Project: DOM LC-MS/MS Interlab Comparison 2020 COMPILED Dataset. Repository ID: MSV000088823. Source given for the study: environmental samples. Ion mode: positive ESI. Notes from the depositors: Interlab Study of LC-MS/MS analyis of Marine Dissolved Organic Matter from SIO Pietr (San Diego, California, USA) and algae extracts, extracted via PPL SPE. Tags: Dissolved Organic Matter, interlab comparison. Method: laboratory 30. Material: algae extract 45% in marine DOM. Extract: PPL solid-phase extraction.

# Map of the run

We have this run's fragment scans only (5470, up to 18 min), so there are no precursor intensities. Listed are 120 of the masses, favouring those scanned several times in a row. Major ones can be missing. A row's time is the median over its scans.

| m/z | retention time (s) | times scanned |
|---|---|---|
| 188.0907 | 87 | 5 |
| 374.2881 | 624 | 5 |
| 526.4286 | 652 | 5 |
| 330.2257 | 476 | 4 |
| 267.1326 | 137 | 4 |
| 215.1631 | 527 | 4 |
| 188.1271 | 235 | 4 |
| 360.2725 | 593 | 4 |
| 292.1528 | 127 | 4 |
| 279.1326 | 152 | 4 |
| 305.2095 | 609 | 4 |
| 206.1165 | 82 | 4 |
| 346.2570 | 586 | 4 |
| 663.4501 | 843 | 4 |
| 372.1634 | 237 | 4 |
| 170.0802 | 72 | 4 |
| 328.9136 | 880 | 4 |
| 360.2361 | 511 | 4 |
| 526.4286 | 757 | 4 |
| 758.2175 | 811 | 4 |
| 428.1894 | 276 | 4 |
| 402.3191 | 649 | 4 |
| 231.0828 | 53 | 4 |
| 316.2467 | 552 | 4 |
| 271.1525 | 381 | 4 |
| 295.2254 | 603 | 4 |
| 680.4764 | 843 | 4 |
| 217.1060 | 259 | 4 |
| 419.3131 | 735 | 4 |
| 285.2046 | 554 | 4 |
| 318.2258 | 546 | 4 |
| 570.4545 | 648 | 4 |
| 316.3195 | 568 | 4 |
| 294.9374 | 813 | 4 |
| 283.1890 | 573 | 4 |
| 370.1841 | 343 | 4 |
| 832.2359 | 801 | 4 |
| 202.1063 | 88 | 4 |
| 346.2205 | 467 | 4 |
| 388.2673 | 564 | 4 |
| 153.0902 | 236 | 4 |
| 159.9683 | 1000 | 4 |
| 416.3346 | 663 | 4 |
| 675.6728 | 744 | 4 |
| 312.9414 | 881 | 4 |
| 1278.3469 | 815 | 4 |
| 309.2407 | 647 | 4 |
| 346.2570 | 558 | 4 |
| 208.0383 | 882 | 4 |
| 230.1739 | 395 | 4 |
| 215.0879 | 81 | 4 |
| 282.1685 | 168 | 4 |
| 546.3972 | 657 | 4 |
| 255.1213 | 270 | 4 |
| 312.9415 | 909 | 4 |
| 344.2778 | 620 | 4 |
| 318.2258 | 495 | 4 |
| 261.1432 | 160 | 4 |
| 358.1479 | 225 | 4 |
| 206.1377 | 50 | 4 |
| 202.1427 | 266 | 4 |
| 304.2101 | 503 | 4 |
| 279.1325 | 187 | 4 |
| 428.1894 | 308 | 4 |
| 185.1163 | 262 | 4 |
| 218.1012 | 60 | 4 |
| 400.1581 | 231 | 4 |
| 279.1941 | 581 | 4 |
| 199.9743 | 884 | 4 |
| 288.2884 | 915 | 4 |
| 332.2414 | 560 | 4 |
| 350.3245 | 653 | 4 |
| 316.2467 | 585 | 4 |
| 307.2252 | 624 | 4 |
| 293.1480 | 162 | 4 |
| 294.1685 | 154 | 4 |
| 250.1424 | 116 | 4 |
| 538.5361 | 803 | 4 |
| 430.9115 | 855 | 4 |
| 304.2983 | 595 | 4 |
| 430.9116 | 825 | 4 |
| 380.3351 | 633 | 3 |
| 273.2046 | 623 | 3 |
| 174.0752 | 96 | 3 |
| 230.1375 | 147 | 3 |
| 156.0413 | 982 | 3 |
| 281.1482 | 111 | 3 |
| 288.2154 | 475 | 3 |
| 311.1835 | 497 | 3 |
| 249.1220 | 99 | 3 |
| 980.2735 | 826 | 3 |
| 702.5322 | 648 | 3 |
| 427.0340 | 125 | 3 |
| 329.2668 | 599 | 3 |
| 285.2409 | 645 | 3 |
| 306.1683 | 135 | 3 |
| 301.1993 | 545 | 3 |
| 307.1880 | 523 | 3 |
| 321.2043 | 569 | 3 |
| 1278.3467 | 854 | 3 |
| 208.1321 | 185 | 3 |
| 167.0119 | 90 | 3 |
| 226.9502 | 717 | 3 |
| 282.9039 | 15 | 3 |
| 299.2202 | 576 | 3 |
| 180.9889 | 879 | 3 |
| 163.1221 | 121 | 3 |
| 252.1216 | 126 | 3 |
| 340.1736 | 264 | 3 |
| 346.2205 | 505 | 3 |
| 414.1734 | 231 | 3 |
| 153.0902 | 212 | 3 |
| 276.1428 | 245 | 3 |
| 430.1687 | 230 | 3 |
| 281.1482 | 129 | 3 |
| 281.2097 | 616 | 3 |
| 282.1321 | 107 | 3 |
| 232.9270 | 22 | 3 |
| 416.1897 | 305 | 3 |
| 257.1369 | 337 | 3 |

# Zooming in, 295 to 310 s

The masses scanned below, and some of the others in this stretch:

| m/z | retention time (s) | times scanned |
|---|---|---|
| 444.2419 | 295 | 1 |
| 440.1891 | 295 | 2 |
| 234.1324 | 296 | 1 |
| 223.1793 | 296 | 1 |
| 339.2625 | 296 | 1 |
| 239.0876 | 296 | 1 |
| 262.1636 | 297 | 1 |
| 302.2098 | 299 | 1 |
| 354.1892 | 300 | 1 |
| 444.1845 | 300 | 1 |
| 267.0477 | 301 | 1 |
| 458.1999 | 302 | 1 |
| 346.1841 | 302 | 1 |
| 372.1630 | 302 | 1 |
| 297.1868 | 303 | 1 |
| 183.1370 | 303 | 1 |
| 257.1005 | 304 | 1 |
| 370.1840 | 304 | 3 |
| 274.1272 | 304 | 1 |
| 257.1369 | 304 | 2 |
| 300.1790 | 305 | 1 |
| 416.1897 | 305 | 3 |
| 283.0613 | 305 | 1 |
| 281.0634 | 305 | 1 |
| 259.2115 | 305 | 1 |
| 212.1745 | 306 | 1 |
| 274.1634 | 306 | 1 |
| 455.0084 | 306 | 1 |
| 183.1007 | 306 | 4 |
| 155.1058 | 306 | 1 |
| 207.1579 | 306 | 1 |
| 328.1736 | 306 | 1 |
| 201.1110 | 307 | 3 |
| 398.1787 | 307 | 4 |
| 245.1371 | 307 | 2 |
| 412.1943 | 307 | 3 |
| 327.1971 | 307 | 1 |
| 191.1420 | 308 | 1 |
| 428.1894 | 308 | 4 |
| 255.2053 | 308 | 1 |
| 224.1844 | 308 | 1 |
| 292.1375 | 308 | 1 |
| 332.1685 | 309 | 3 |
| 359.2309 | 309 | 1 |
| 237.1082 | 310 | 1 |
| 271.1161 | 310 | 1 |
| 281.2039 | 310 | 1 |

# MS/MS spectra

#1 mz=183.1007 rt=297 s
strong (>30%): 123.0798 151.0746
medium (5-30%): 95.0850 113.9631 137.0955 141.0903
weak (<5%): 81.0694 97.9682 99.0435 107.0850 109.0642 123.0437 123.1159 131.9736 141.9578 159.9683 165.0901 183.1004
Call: Ion formula C10H15O3+; adduct and structure open. Confidence 0.98.
Peaks:
  m/z 183.1004 precursor
  m/z 165.0901 C10H13O2+ (loss of H2O)
  m/z 151.0746 C9H11O2+ (loss of CH4O)
  m/z 141.0903 C8H13O2+ (loss of C2H2O)
  m/z 137.0955 C9H13O+ (loss of CH2O2)
  m/z 123.0798 C8H11O+ (loss of C2H4O2)
  m/z 109.0642 C7H9O+ (loss of C3H6O2)
  m/z 95.0850 C7H11+ (loss of C3H4O3)

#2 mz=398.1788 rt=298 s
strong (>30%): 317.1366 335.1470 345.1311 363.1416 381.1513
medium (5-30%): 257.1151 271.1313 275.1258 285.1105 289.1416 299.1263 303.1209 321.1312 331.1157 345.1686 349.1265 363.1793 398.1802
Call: Ion formula C19H28NO8+; adduct and structure open. Confidence 1.00.
Peaks:
  m/z 398.1802 precursor
  m/z 381.1513 C19H25O8+ (loss of NH3)
  m/z 363.1416 C19H23O7+ (loss of H2O + NH3)
  m/z 349.1265 C18H21O7+
  m/z 345.1311 C19H21O6+ (loss of 2 H2O + NH3)
  m/z 335.1470 C18H23O6+ (loss of CH5NO2)
  m/z 331.1157 C18H19O6+
  m/z 321.1312 C17H21O6+ (loss of C2H7NO2)
  m/z 317.1366 C18H21O5+
  m/z 303.1209 C17H19O5+
  m/z 299.1263 C18H19O4+
  m/z 289.1416 C17H21O4+
  m/z 285.1105 C17H17O4+
  m/z 275.1258 C16H19O4+
  m/z 271.1313 C17H19O3+
  m/z 257.1151 C16H17O3+

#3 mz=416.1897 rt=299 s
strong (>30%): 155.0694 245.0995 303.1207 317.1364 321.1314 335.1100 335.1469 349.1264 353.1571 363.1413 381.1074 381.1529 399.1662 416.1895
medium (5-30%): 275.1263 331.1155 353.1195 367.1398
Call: Ion C19H30NO9+, likely [M+NH4]+ of C19H26O9; structure open. Confidence 0.97.
Peaks:
  m/z 416.1895 precursor
  m/z 381.1529 C19H25O8+ (loss of H2O + NH3)
  m/z 363.1413 C19H23O7+ (loss of 2 H2O + NH3)
  m/z 353.1571 C18H25O7+ (loss of CH5NO2)
  m/z 349.1264 C18H21O7+
  m/z 335.1469 C18H23O6+
  m/z 335.1100 C17H19O7+
  m/z 331.1155 C18H19O6+
  m/z 321.1314 C17H21O6+
  m/z 317.1364 C18H21O5+
  m/z 303.1207 C17H19O5+
  m/z 275.1263 C16H19O4+
  m/z 155.0694 C8H11O3+

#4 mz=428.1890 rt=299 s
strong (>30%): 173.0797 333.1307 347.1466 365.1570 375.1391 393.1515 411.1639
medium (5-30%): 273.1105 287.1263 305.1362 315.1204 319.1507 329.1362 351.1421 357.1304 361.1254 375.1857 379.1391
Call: Ion C20H30NO9+, likely [M+NH4]+ of C20H26O9; structure open. Confidence 0.97.
Peaks:
  m/z 411.1639 C20H27O9+ (loss of NH3)
  m/z 393.1515 C20H25O8+ (loss of H2O + NH3)
  m/z 375.1857 C17H29NO8+•
  m/z 365.1570 C19H25O7+ (loss of CH5NO2)
  m/z 361.1254 C19H21O7+
  m/z 357.1304 C20H21O6+
  m/z 351.1421 C18H23O7+ (loss of C2H7NO2)
  m/z 347.1466 C19H23O6+
  m/z 333.1307 C18H21O6+
  m/z 329.1362 C19H21O5+
  m/z 315.1204 C18H19O5+
  m/z 305.1362 C17H21O5+
  m/z 287.1263 C17H19O4+
  m/z 173.0797 C8H13O4+

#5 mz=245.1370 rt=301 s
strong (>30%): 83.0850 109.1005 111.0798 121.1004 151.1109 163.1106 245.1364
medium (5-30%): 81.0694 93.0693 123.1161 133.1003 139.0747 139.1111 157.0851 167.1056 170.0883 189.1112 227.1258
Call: Ion C12H21O5+, likely [M+H]+ of C12H20O5; structure open. Confidence 0.86.
Peaks:
  m/z 245.1364 precursor
  m/z 227.1258 C12H19O4+ (loss of H2O)
  m/z 189.1112 C9H17O4+ (loss of C3H4O)
  m/z 167.1056 C10H15O2+ (loss of C2H6O3)
  m/z 163.1106 C11H15O+
  m/z 157.0851 C8H13O3+ (loss of C4H8O2)
  m/z 151.1109 C10H15O+ (loss of C2H6O4)
  m/z 139.1111 C9H15O+
  m/z 139.0747 C8H11O2+
  m/z 133.1003 C10H13+
  m/z 123.1161 C9H15+
  m/z 121.1004 C9H13+
  m/z 111.0798 C7H11O+
  m/z 109.1005 C8H13+
  m/z 93.0693 C7H9+
  m/z 83.0850 C6H11+
  m/z 81.0694 C6H9+

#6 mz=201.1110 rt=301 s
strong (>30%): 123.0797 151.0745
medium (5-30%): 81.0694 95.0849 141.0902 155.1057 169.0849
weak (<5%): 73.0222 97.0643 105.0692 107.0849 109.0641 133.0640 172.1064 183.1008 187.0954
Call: Ion formula C10H17O4+; adduct and structure open. Confidence 1.00.
Peaks:
  m/z 183.1008 C10H15O3+ (loss of H2O)
  m/z 169.0849 C9H13O3+ (loss of CH4O)
  m/z 155.1057 C9H15O2+ (loss of CH2O2)
  m/z 151.0745 C9H11O2+
  m/z 141.0902 C8H13O2+ (loss of C2H4O2)
  m/z 123.0797 C8H11O+ (loss of C2H6O3)
  m/z 95.0849 C7H11+
  m/z 81.0694 C6H9+

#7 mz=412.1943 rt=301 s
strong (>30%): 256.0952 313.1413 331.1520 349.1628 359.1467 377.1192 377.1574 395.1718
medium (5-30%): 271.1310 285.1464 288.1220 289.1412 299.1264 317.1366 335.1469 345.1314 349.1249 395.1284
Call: Ion C20H30NO8+, likely [M+NH4]+ of C20H26O8; structure open. Confidence 0.95.
Peaks:
  m/z 377.1574 C20H25O7+ (loss of H2O + NH3)
  m/z 359.1467 C20H23O6+ (loss of 2 H2O + NH3)
  m/z 349.1628 C19H25O6+ (loss of CH5NO2)
  m/z 345.1314 C19H21O6+
  m/z 335.1469 C18H23O6+ (loss of C2H7NO2)
  m/z 331.1520 C19H23O5+
  m/z 317.1366 C18H21O5+
  m/z 313.1413 C19H21O4+
  m/z 299.1264 C18H19O4+
  m/z 289.1412 C17H21O4+
  m/z 285.1464 C18H21O3+
  m/z 271.1310 C17H19O3+

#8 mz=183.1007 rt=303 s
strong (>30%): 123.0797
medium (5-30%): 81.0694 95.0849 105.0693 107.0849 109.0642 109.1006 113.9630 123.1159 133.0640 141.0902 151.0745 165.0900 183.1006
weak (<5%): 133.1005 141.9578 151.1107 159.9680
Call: Ion formula C10H15O3+; adduct and structure open. Confidence 0.98.
Peaks:
  m/z 183.1006 precursor
  m/z 165.0900 C10H13O2+ (loss of H2O)
  m/z 151.0745 C9H11O2+ (loss of CH4O)
  m/z 141.0902 C8H13O2+ (loss of C2H2O)
  m/z 133.0640 C9H9O+
  m/z 123.0797 C8H11O+ (loss of C2H4O2)
  m/z 109.1006 C8H13+ (loss of C2H2O3)
  m/z 109.0642 C7H9O+ (loss of C3H6O2)
  m/z 107.0849 C8H11+ (loss of C2H4O3)
  m/z 105.0693 C8H9+ (loss of C2H6O3)
  m/z 95.0849 C7H11+ (loss of C3H4O3)
  m/z 81.0694 C6H9+

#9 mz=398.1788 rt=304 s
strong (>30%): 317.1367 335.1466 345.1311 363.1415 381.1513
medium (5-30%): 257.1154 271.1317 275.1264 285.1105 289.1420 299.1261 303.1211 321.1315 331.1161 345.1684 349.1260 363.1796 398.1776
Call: Ion formula C19H28NO8+; adduct and structure open. Confidence 1.00.
Peaks:
  m/z 398.1776 precursor
  m/z 381.1513 C19H25O8+ (loss of NH3)
  m/z 363.1415 C19H23O7+ (loss of H2O + NH3)
  m/z 349.1260 C18H21O7+
  m/z 345.1311 C19H21O6+ (loss of 2 H2O + NH3)
  m/z 335.1466 C18H23O6+ (loss of CH5NO2)
  m/z 331.1161 C18H19O6+
  m/z 321.1315 C17H21O6+ (loss of C2H7NO2)
  m/z 317.1367 C18H21O5+
  m/z 303.1211 C17H19O5+
  m/z 299.1261 C18H19O4+
  m/z 289.1420 C17H21O4+
  m/z 285.1105 C17H17O4+
  m/z 275.1264 C16H19O4+
  m/z 271.1317 C17H19O3+
  m/z 257.1154 C16H17O3+

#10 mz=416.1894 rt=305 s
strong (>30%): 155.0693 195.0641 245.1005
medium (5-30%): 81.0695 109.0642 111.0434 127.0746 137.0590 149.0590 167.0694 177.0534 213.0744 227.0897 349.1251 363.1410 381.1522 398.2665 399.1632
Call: Ion C19H30NO9+, likely [M+NH4]+ of C19H26O9; structure open. Confidence 0.99.
Peaks:
  m/z 399.1632 C19H27O9+ (loss of NH3)
  m/z 381.1522 C19H25O8+ (loss of H2O + NH3)
  m/z 363.1410 C19H23O7+ (loss of 2 H2O + NH3)
  m/z 245.1005 C11H17O6+
  m/z 227.0897 C11H15O5+
  m/z 213.0744 C10H13O5+
  m/z 195.0641 C10H11O4+
  m/z 177.0534 C10H9O3+
  m/z 167.0694 C9H11O3+
  m/z 155.0693 C8H11O3+
  m/z 149.0590 C9H9O2+
  m/z 137.0590 C8H9O2+
  m/z 127.0746 C7H11O2+
  m/z 111.0434 C6H7O2+
  m/z 109.0642 C7H9O+
  m/z 81.0695 C6H9+

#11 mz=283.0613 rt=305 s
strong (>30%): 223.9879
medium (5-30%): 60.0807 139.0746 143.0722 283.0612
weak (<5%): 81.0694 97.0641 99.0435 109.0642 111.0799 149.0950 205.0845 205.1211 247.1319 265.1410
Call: Ion formula probably C13H18BrN2+. The selected precursor is its M+2 isotope peak.

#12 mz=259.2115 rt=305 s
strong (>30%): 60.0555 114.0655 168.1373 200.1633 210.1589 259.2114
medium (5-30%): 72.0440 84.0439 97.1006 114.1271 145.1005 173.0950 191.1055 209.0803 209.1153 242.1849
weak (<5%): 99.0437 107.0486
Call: Ion formula probably C12H27N4O2+. A better scan would help confirm this. Confidence 0.85.
Peaks:
  m/z 259.2114 precursor
  m/z 242.1849 C12H24N3O2+ (loss of NH3)
  m/z 210.1589 C11H20N3O+
  m/z 200.1633 C11H22NO2+ (loss of CH5N3)
  m/z 168.1373 C10H18NO+ (loss of C2H9N3O)
  m/z 114.1271 C7H16N+
  m/z 114.0655 C4H8N3O+
  m/z 107.0486 C7H7O+
  m/z 99.0437 C5H7O2+
  m/z 97.1006 C7H13+
  m/z 84.0439 C4H6NO+
  m/z 72.0440 C3H6NO+

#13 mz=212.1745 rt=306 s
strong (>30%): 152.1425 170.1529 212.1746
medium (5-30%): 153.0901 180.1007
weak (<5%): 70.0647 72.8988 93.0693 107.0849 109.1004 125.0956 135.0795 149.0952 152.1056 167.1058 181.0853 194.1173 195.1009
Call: Ion C11H22N3O+, likely [M+H]+ of C11H21N3O; structure open. Confidence 0.79.
Peaks:
  m/z 212.1746 precursor
  m/z 170.1529 C10H20NO+ (loss of CH2N2)
  m/z 152.1425 C10H18N+ (loss of CH4N2O)
  m/z 152.1056 C9H14NO+ (loss of C2H8N2)

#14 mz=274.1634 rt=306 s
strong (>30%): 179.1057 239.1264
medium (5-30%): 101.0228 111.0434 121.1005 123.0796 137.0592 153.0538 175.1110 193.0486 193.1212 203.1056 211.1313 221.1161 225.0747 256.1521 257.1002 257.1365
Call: Ion C13H24NO5+, likely [M+NH4]+ of C13H20O5; structure open. Confidence 0.99.
Peaks:
  m/z 257.1365 C13H21O5+ (loss of NH3)
  m/z 256.1521 C13H22NO4+ (loss of H2O)
  m/z 239.1264 C13H19O4+ (loss of H2O + NH3)
  m/z 221.1161 C13H17O3+ (loss of 2 H2O + NH3)
  m/z 211.1313 C12H19O3+ (loss of CH5NO2)
  m/z 203.1056 C13H15O2+
  m/z 193.1212 C12H17O2+
  m/z 179.1057 C11H15O2+
  m/z 175.1110 C12H15O+
  m/z 137.0592 C8H9O2+
  m/z 123.0796 C8H11O+
  m/z 121.1005 C9H13+
  m/z 111.0434 C6H7O2+
  m/z 101.0228 C4H5O3+

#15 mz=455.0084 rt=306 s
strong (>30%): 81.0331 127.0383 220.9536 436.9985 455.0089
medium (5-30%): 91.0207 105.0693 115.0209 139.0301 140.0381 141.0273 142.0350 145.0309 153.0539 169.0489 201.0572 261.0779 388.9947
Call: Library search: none. No formula scored well. Mass differences fit H2O to 436.9985. Fragments with one fitting formula: 169.0489 C8H9O4+, 153.0539 C8H9O3+, 127.0383 C6H7O3+, 105.0693 C8H9+, 81.0331 C5H5O+.

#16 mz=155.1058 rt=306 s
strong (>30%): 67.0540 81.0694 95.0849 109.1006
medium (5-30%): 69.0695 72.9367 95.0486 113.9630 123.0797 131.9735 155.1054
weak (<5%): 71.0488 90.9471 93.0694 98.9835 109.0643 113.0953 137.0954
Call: Ion formula C9H15O2+; adduct and structure open. Confidence 1.00.
Peaks:
  m/z 155.1054 precursor
  m/z 137.0954 C9H13O+ (loss of H2O)
  m/z 123.0797 C8H11O+ (loss of CH4O)
  m/z 109.1006 C8H13+ (loss of CH2O2)
  m/z 109.0643 C7H9O+ (loss of C2H6O)
  m/z 95.0849 C7H11+ (loss of C2H4O2)
  m/z 95.0486 C6H7O+ (loss of C3H8O)
  m/z 81.0694 C6H9+ (loss of C3H6O2)
  m/z 71.0488 C4H7O+ (loss of C5H8O)
  m/z 69.0695 C5H9+ (loss of C4H6O2)
  m/z 67.0540 C5H7+ (loss of C4H8O2)

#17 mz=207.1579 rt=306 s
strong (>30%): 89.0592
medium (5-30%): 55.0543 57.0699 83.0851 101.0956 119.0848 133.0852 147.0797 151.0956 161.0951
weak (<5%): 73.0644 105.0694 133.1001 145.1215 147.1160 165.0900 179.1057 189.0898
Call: Ion formula C10H23O4+; adduct and structure open. Confidence 1.00. Likely class: Organooxygen compounds.
Peaks:
  m/z 151.0956 C6H15O4+ (loss of C4H8)
  m/z 133.0852 C6H13O3+ (loss of C4H10O)
  m/z 119.0848 C9H11+
  m/z 101.0956 C6H13O+
  m/z 89.0592 C4H9O2+
  m/z 83.0851 C6H11+
  m/z 57.0699 C4H9+
  m/z 55.0543 C4H7+

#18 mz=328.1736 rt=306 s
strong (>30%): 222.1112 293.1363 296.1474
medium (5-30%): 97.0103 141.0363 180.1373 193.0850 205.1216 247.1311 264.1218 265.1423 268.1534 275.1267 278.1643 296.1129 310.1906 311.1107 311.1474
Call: Ion formula C16H26NO6+; adduct and structure open. Confidence 0.90.
Peaks:
  m/z 311.1474 C16H23O6+ (loss of NH3)
  m/z 296.1474 C15H22NO5+ (loss of CH4O)
  m/z 293.1363 C16H21O5+ (loss of H2O + NH3)
  m/z 275.1267 C16H19O4+ (loss of 2 H2O + NH3)
  m/z 268.1534 C14H22NO4+ (loss of C2H4O2)
  m/z 265.1423 C15H21O4+ (loss of CH5NO2)
  m/z 264.1218 C14H18NO4+
  m/z 247.1311 C15H19O3+
  m/z 222.1112 C12H16NO3+
  m/z 205.1216 C13H17O2+
  m/z 193.0850 C11H13O3+
  m/z 180.1373 C11H18NO+

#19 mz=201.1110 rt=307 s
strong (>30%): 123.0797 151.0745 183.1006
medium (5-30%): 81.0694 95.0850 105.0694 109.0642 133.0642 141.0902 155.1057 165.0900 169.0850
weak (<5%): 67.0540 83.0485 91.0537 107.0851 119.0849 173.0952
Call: Ion formula C10H17O4+; adduct and structure open. Confidence 1.00.
Peaks:
  m/z 183.1006 C10H15O3+ (loss of H2O)
  m/z 169.0850 C9H13O3+ (loss of CH4O)
  m/z 165.0900 C10H13O2+ (loss of 2 H2O)
  m/z 155.1057 C9H15O2+ (loss of CH2O2)
  m/z 151.0745 C9H11O2+
  m/z 141.0902 C8H13O2+ (loss of C2H4O2)
  m/z 133.0642 C9H9O+
  m/z 123.0797 C8H11O+ (loss of C2H6O3)
  m/z 109.0642 C7H9O+ (loss of C3H8O3)
  m/z 105.0694 C8H9+
  m/z 95.0850 C7H11+
  m/z 81.0694 C6H9+

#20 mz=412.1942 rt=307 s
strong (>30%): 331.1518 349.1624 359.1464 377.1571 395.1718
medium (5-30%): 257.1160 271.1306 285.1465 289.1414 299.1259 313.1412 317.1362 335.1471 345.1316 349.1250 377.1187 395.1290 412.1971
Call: Ion C20H30NO8+, likely [M+NH4]+ of C20H26O8; structure open. Confidence 0.96.
Peaks:
  m/z 412.1971 precursor
  m/z 377.1571 C20H25O7+ (loss of H2O + NH3)
  m/z 359.1464 C20H23O6+ (loss of 2 H2O + NH3)
  m/z 349.1624 C19H25O6+ (loss of CH5NO2)
  m/z 345.1316 C19H21O6+
  m/z 335.1471 C18H23O6+ (loss of C2H7NO2)
  m/z 331.1518 C19H23O5+
  m/z 317.1362 C18H21O5+
  m/z 313.1412 C19H21O4+
  m/z 299.1259 C18H19O4+
  m/z 289.1414 C17H21O4+
  m/z 285.1465 C18H21O3+
  m/z 271.1306 C17H19O3+

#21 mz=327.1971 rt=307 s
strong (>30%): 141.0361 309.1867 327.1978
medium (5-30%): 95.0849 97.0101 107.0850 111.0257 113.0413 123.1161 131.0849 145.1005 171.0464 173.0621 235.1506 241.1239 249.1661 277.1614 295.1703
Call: Ion formula C18H31O3S+; adduct and structure open. Confidence 0.97.
Peaks:
  m/z 327.1978 precursor
  m/z 309.1867 C18H29O2S+ (loss of H2O)
  m/z 295.1703 C17H27O2S+ (loss of CH4O)
  m/z 277.1614 C17H25OS+
  m/z 249.1661 C16H25S+ (loss of C2H6O3)
  m/z 241.1239 C13H21O2S+ (loss of C5H10O)
  m/z 235.1506 C15H23S+ (loss of C3H8O3)
  m/z 173.0621 C8H13O2S+
  m/z 171.0464 C8H11O2S+
  m/z 145.1005 C11H13+
  m/z 141.0361 C7H9OS+
  m/z 131.0849 C10H11+
  m/z 123.1161 C9H15+
  m/z 113.0413 C6H9S+
  m/z 111.0257 C6H7S+
  m/z 107.0850 C8H11+
  m/z 97.0101 C5H5S+
  m/z 95.0849 C7H11+

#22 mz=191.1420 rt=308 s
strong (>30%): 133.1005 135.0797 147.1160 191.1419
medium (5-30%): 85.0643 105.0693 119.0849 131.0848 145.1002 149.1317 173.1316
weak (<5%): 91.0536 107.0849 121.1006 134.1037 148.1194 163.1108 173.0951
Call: Ion formula C13H19O+; adduct and structure open. Confidence 1.00.
Peaks:
  m/z 191.1419 precursor
  m/z 173.1316 C13H17+ (loss of H2O)
  m/z 149.1317 C11H17+ (loss of C2H2O)
  m/z 147.1160 C11H15+ (loss of C2H4O)
  m/z 145.1002 C11H13+ (loss of C2H6O)
  m/z 135.0797 C9H11O+ (loss of C4H8)
  m/z 133.1005 C10H13+ (loss of C3H6O)
  m/z 131.0848 C10H11+ (loss of C3H8O)
  m/z 119.0849 C9H11+ (loss of C4H8O)
  m/z 107.0849 C8H11+ (loss of C5H8O)
  m/z 105.0693 C8H9+ (loss of C5H10O)
  m/z 85.0643 C5H9O+

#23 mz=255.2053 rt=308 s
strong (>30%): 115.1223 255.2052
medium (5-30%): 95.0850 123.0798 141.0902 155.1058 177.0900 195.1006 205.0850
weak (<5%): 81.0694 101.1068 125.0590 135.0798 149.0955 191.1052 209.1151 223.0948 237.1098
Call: Ion formula probably C14H27N2O2+. Confidence 0.79.
Peaks:
  m/z 255.2052 precursor
  m/z 155.1058 C9H15O2+
  m/z 141.0902 C8H13O2+
  m/z 125.0590 C7H9O2+
  m/z 123.0798 C8H11O+
  m/z 115.1223 C6H15N2+
  m/z 95.0850 C7H11+

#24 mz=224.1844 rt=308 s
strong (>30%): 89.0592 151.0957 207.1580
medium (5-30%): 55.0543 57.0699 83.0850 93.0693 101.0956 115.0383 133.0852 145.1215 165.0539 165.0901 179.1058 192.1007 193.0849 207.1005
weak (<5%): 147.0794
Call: [M+NH4]+ of C10H22O4: Triethylene glycol monobutyl ether, CCCCOCCOCCOCCO. Confidence 0.90. Likely class: Organooxygen compounds.
Peaks:
  m/z 207.1580 C10H23O4+ (loss of NH3)
  m/z 151.0957 C6H15O4+ (piece *OCCOCCOCCO)
  m/z 145.1215 C8H17O2+ (piece *CCOCCOCCCC)
  m/z 101.0956 C6H13O+ (piece *CCOCCCC)
  m/z 93.0693 C7H9+
  m/z 89.0592 C4H9O2+ (piece *CCOCCO)
  m/z 83.0850 C6H11+
  m/z 57.0699 C4H9+ (piece *CCCC)
  m/z 55.0543 C4H7+
Ranked candidates for C10H22O4 [M+NH4]+:
  Triethylene glycol monobutyl ether, CCCCOCCOCCOCCO (90%)
  other (10%)

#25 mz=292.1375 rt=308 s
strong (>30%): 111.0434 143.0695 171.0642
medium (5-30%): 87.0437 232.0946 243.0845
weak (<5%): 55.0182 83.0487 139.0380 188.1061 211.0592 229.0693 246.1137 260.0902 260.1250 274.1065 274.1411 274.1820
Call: Ion C12H22NO7+, likely [M+NH4]+ of C12H18O7; structure open. Confidence 0.97.
Peaks:
  m/z 243.0845 C11H15O6+
  m/z 229.0693 C10H13O6+
  m/z 171.0642 C8H11O4+
  m/z 143.0695 C7H11O3+
  m/z 111.0434 C6H7O2+
  m/z 87.0437 C4H7O2+

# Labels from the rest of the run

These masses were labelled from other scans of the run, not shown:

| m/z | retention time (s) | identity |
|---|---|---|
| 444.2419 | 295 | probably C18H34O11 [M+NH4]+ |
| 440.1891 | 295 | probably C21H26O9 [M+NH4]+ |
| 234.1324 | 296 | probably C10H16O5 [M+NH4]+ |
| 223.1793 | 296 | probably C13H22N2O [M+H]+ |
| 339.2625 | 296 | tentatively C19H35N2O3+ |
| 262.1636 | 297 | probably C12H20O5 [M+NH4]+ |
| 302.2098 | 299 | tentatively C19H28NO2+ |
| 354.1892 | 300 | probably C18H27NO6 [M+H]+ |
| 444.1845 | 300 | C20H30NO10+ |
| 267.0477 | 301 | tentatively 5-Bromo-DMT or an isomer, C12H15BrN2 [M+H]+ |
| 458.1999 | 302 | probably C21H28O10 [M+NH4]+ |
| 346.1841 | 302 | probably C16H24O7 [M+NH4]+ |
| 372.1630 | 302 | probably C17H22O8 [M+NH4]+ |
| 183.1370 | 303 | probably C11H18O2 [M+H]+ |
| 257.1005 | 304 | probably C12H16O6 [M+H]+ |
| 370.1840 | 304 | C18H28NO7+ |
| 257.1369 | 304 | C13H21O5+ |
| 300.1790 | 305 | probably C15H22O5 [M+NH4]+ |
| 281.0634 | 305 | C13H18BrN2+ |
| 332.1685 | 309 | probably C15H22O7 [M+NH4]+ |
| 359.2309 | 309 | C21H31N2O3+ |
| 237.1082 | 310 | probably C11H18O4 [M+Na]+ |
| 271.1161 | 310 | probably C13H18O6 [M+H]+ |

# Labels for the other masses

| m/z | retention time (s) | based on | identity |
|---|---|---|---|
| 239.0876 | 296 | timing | probably [M+Na]+ of the molecule that gives 234.1324 (C10H16O5) |
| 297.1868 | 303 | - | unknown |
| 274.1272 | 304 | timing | probably [M+NH4]+ of the molecule that gives 257.1005 (C12H16O6) |
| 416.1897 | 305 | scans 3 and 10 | probably C19H26O9 [M+NH4]+ |
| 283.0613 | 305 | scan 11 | perhaps an isotope peak of C13H18BrN2+ |
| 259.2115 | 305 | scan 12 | tentatively C12H27N4O2+ |
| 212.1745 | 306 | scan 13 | probably C11H21N3O [M+H]+ |
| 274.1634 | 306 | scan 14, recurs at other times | probably C13H20O5 [M+NH4]+ (perhaps background, or a peak's tail) |
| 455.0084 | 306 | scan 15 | unknown |
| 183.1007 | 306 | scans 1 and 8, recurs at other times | C10H15O3+ (perhaps background, or a peak's tail) |
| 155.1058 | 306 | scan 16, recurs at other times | C9H15O2+ (perhaps background, or a peak's tail) |
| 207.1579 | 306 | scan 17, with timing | probably [M+H]+ of the molecule that gives 224.1844 (Triethylene glycol monobutyl ether), usually a lab contaminant |
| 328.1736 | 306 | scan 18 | C16H26NO6+ |
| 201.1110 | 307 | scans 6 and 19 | C10H17O4+ |
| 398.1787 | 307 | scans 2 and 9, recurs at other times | C19H28NO8+ (perhaps background, or a peak's tail) |
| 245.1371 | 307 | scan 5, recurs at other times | probably C12H20O5 [M+H]+ (perhaps background, or a peak's tail) |
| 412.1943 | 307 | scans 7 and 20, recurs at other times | probably C20H26O8 [M+NH4]+ (perhaps background, or a peak's tail) |
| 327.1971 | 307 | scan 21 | C18H31O3S+ |
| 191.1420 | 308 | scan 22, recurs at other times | C13H19O+ (perhaps background, or a peak's tail) |
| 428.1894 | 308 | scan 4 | probably C20H26O9 [M+NH4]+ |
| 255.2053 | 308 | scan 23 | tentatively C14H27N2O2+ |
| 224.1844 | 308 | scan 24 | Triethylene glycol monobutyl ether, C10H22O4 [M+NH4]+, usually a lab contaminant |
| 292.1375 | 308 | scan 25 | probably C12H18O7 [M+NH4]+ |
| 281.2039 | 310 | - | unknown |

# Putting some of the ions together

- At 296 s, 2 masses probably come from one molecule, C10H16O5: 234.1324 [M+NH4]+ and 239.0876 [M+Na]+.
- At 304 s, 2 masses probably come from one molecule, C12H16O6: 257.1005 [M+H]+ and 274.1272 [M+NH4]+.
- At 308 s, 2 masses probably come from one molecule, Triethylene glycol monobutyl ether (C10H22O4), usually a lab contaminant: 224.1844 [M+NH4]+ and 207.1579 [M+H]+.